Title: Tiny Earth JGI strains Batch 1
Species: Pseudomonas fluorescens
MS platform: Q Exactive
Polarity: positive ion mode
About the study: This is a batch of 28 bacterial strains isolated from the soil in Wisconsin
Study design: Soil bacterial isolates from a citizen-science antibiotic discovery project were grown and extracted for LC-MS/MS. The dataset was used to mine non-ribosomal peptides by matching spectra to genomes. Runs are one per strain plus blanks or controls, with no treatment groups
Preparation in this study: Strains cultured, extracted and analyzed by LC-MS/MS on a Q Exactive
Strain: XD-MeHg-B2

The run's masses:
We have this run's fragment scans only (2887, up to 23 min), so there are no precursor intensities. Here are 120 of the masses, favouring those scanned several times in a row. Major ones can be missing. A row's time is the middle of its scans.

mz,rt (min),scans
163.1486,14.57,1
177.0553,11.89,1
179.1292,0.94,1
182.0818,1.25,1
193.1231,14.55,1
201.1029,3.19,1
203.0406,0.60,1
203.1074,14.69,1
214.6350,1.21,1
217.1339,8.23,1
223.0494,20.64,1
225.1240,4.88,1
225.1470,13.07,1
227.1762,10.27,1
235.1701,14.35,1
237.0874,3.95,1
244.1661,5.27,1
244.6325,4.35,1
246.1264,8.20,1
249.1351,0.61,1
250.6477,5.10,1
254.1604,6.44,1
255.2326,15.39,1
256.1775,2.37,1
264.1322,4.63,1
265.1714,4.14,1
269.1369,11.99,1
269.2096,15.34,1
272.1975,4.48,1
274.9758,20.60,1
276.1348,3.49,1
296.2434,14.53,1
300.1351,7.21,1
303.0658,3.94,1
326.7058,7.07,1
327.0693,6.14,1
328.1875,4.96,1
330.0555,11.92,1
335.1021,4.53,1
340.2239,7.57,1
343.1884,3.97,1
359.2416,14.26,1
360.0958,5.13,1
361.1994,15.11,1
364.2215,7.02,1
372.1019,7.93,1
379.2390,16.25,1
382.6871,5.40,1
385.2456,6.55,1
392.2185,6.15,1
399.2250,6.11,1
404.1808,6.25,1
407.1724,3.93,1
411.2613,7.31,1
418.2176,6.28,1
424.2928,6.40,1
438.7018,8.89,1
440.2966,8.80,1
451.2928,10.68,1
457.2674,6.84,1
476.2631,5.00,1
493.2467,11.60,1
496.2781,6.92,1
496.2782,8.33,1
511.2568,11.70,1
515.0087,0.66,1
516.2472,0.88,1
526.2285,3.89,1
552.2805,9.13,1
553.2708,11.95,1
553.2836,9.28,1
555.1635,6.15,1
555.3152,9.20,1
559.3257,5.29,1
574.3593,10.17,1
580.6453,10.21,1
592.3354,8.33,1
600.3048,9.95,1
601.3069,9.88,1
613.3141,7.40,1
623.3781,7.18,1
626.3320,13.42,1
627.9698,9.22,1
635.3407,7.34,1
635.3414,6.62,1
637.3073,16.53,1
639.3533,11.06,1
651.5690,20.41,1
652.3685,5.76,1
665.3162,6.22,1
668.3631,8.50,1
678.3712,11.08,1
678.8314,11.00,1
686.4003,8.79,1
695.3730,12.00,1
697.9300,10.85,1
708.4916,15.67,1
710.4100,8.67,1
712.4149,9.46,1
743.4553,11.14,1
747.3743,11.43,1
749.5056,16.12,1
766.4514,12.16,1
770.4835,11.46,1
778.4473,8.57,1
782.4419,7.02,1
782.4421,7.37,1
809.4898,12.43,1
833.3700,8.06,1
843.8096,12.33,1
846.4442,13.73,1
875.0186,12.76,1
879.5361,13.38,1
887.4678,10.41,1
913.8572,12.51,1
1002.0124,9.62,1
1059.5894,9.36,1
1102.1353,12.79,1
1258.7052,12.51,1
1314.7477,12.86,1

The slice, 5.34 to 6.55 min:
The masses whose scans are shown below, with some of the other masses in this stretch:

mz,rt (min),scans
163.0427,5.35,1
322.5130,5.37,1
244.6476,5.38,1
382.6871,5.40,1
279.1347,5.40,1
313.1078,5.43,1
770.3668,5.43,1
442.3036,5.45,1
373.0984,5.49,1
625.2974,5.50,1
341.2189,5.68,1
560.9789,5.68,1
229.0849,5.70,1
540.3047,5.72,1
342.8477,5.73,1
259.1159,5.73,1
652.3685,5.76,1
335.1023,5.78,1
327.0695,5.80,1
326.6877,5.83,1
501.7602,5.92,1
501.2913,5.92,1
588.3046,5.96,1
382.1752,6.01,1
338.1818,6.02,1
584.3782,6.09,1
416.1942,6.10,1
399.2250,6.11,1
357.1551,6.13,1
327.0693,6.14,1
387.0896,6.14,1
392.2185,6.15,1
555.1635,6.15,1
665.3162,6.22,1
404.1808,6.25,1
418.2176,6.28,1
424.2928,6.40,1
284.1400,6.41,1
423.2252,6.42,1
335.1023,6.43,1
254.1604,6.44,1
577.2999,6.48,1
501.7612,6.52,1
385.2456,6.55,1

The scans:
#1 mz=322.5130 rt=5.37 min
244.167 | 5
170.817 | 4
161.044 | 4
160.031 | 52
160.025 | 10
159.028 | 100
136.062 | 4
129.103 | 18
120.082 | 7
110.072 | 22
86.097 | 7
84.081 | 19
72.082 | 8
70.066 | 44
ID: By mass alone: 110.072 C5H8N3+, 86.097 C5H12N+, 84.081 C5H10N+. Formula: undetermined. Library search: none.

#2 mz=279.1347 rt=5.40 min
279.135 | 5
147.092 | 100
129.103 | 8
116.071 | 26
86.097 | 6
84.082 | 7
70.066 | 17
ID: Likely alpha-ribazole, Cc1cc2ncn(C3OC(CO)C(O)C3O)c2cc1C (C14H18N2O4, [M+H]+). Estimated probability 0.78. Likely class: Nucleoside and nucleotide analogues.
Chance of each structure for C14H18N2O4 [M+H]+:
alpha-ribazole, Cc1cc2ncn(C3OC(CO)C(O)C3O)c2cc1C (78%)
none of these (22%)
Peak assignments:
279.135: C14H19N2O4+ (precursor)
147.092: C9H11N2+ from *n1cnc2cc(C)c(C)cc21
129.103: C6H13N2O+
116.071: C5H10NO2+
86.097: C5H12N+
84.082: C5H10N+
70.066: C4H8N+

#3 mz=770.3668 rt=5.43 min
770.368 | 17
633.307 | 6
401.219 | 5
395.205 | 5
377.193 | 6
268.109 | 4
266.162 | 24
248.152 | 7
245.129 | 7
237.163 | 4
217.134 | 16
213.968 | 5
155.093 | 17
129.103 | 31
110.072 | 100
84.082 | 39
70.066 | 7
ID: By mass alone: 155.093 C6H11N4O+, 129.103 C6H13N2O+, 110.072 C5H8N3+. Formula: undetermined. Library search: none.

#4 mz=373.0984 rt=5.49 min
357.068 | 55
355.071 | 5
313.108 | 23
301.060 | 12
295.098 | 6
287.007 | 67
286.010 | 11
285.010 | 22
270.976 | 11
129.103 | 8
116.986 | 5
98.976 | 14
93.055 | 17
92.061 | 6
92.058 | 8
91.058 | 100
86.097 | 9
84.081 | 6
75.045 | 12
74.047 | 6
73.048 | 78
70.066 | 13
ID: By mass alone: 129.103 C6H13N2O+, 93.055 C3H9O3+, 86.097 C5H12N+, 84.081 C5H10N+, 75.045 C3H7O2+. Formula: undetermined. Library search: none.

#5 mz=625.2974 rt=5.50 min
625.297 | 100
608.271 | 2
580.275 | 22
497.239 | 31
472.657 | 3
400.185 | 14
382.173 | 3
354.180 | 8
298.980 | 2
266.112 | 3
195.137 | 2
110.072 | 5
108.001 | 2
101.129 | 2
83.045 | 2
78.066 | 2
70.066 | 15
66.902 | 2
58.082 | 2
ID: Ion C29H42N6NaO8+, likely [M+Na]+ of C29H42N6O8; structure open. Estimated probability 0.98.
Peak assignments:
625.297: C29H42N6NaO8+ (precursor)
608.271: C29H39N5NaO8+
580.275: C28H39N5NaO7+
382.173: C16H24N5O6+
354.180: C18H25N3NaO3+
266.112: C10H17N3NaO4+
110.072: C5H8N3+
70.066: C4H8N+

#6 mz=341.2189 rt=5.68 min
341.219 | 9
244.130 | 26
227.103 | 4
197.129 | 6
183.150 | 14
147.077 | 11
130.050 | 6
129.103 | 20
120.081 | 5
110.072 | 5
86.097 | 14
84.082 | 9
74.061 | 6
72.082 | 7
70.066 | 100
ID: Ion C16H29N4O4+, likely [M+H]+ of C16H28N4O4; structure open. Estimated probability 0.96.
Peak assignments:
341.219: C16H29N4O4+ (precursor)
244.130: C10H18N3O4+
227.103: C10H15N2O4+
197.129: C10H17N2O2+
183.150: C10H19N2O+
147.077: C5H11N2O3+
130.050: C5H8NO3+
129.103: C6H13N2O+
120.081: C8H10N+
110.072: C5H8N3+
86.097: C5H12N+
84.082: C5H10N+
74.061: C3H8NO+
72.082: C4H10N+
70.066: C4H8N+

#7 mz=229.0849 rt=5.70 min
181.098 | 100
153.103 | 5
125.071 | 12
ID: By mass alone: 153.103 C8H13N2O+, 125.071 C6H9N2O+. Formula: undetermined. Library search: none.

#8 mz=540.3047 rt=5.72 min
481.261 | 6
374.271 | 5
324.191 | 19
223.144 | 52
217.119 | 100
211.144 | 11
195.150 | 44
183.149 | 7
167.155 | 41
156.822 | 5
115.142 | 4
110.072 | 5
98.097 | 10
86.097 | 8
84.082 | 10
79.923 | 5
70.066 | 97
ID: Best ion formula, uncertain: C25H42N5O8+. This ion alone may not settle the call. Estimated probability 0.65.
Peak assignments:
374.271: C23H36NO3+
223.144: C12H19N2O2+
217.119: C9H17N2O4+
211.144: C11H19N2O2+
195.150: C11H19N2O+
183.149: C10H19N2O+
167.155: C10H19N2+
110.072: C5H8N3+
98.097: C6H12N+
86.097: C5H12N+
84.082: C5H10N+
70.066: C4H8N+

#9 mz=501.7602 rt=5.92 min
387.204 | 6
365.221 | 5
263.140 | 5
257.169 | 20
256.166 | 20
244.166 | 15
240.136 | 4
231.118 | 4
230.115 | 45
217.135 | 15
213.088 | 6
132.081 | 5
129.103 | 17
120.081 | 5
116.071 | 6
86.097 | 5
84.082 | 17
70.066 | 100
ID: By mass alone: 129.103 C6H13N2O+, 120.081 C8H10N+, 116.071 C5H10NO2+. Formula: undetermined. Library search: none.

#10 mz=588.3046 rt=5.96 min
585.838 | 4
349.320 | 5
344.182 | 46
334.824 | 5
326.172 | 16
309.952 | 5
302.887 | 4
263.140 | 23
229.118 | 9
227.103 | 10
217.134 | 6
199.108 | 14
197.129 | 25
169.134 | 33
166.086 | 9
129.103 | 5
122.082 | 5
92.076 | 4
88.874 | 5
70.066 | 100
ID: Tentatively CC(C)C(NC(=O)C1CCCN1)C(=O)NC(CCC(=O)O)C(=O)N1CCCC1C(=O)NC(Cc1ccccc1)C(=O)O or a related isomer (C29H41N5O8, [M+H]+). Estimated probability 0.51.
Peak assignments:
326.172: C15H24N3O5+
263.140: C14H19N2O3+
229.118: C10H17N2O4+
227.103: C10H15N2O4+
217.134: C13H17N2O+
199.108: C9H15N2O3+
197.129: C10H17N2O2+
169.134: C9H17N2O+
166.086: C9H12NO2+
129.103: C6H13N2O+
122.082: C4H12NO3+
70.066: C4H8N+

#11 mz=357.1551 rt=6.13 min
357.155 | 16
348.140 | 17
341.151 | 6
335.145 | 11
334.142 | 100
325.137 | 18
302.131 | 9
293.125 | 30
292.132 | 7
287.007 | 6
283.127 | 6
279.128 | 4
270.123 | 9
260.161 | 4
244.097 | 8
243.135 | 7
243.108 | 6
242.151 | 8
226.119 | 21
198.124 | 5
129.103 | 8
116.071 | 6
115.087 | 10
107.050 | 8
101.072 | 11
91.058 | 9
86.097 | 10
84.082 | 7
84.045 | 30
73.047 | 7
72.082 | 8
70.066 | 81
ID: By mass alone: 129.103 C6H13N2O+, 116.071 C5H10NO2+, 115.087 C5H11N2O+, 107.050 C7H7O+, 101.072 C4H9N2O+, 84.045 C4H6NO+. Formula: undetermined. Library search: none.

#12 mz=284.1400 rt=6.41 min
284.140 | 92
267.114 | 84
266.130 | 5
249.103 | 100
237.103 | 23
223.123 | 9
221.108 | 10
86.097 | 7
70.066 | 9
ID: Ion C16H18N3O2+, likely [M+H]+ of C16H17N3O2; structure open. Estimated probability 0.94.
Peak assignments:
284.140: C16H18N3O2+ (precursor)
267.114: C16H15N2O2+
266.130: C16H16N3O+
249.103: C16H13N2O+
237.103: C15H13N2O+
223.123: C15H15N2+
221.108: C15H13N2+
86.097: C5H12N+
70.066: C4H8N+

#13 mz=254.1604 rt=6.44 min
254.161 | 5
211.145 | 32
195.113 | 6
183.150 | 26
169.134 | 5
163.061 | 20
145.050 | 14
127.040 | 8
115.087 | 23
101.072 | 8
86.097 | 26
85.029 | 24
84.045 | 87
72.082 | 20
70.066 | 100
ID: The ion is C10H24NO6+. Estimated probability 0.96.
Peak assignments:
254.161: C10H24NO6+ (precursor)
127.040: C6H7O3+
85.029: C4H5O2+

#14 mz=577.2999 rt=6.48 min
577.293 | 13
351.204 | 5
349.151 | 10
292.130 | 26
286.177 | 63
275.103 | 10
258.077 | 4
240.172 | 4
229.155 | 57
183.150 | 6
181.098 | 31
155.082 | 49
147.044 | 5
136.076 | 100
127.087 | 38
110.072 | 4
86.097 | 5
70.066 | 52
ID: Ion C27H41N6O8+, likely [M+H]+ of C27H40N6O8; structure open. Estimated probability 0.97. Likely class: Polypeptides.
Peak assignments:
577.293: C27H41N6O8+ (precursor)
351.204: C17H27N4O4+
349.151: C16H21N4O5+
292.130: C14H18N3O4+
286.177: C13H24N3O4+
275.103: C14H15N2O4+
258.077: C14H12NO4+
240.172: C12H22N3O2+
229.155: C11H21N2O3+
183.150: C10H19N2O+
181.098: C9H13N2O2+
155.082: C7H11N2O2+
147.044: C9H7O2+
136.076: C8H10NO+
127.087: C6H11N2O+
110.072: C5H8N3+
86.097: C5H12N+
70.066: C4H8N+

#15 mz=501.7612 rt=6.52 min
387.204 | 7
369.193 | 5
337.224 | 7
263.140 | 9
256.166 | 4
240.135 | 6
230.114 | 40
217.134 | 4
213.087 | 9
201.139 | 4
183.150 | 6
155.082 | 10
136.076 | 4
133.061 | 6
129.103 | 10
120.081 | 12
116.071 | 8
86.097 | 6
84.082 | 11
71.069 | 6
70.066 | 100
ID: By mass alone: 155.082 C7H11N2O2+, 129.103 C6H13N2O+, 120.081 C8H10N+, 116.071 C5H10NO2+, 86.097 C5H12N+, 84.082 C5H10N+. Formula: undetermined. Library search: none.

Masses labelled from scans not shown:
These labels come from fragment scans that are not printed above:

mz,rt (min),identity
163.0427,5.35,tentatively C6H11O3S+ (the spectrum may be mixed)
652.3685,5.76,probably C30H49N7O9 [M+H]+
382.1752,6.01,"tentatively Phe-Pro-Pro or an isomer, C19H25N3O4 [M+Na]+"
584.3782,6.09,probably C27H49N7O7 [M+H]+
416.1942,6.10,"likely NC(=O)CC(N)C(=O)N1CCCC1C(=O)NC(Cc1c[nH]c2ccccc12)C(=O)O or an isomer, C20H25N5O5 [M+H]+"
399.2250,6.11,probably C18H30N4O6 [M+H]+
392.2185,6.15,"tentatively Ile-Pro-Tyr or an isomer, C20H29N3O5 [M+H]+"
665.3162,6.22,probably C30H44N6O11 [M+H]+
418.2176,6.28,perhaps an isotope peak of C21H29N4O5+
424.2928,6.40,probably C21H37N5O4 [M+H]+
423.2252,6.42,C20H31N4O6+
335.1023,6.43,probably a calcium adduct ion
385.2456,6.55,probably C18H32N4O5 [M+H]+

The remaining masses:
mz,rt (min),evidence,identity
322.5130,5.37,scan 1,unlabelled
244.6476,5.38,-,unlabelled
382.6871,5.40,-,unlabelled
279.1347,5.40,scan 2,"likely alpha-ribazole, C14H18N2O4 [M+H]+"
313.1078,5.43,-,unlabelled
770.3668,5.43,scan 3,unlabelled
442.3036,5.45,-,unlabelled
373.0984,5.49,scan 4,unlabelled
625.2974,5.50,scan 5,probably C29H42N6O8 [M+Na]+
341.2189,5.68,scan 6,probably C16H28N4O4 [M+H]+
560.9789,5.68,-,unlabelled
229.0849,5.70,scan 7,unlabelled
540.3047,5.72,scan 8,tentatively C25H42N5O8+
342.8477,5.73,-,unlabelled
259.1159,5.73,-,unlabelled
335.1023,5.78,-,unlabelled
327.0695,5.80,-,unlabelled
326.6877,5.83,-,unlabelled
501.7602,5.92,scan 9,unlabelled
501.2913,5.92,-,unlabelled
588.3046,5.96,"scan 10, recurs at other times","tentatively CC(C)C(NC(=O)C1CCCN1)C(=O)NC(CCC(=O)O)C(=O)N1CCCC1C(=O)NC(Cc1ccccc1)C(=O)O or an isomer, C29H41N5O8 [M+H]+ (perhaps background, or a peak's tail)"
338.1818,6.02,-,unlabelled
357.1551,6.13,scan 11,unlabelled
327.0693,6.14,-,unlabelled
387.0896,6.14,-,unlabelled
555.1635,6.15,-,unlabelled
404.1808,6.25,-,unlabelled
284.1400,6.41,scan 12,probably C16H17N3O2 [M+H]+
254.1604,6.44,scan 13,C10H24NO6+
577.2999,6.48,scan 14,probably C27H40N6O8 [M+H]+
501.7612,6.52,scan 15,unlabelled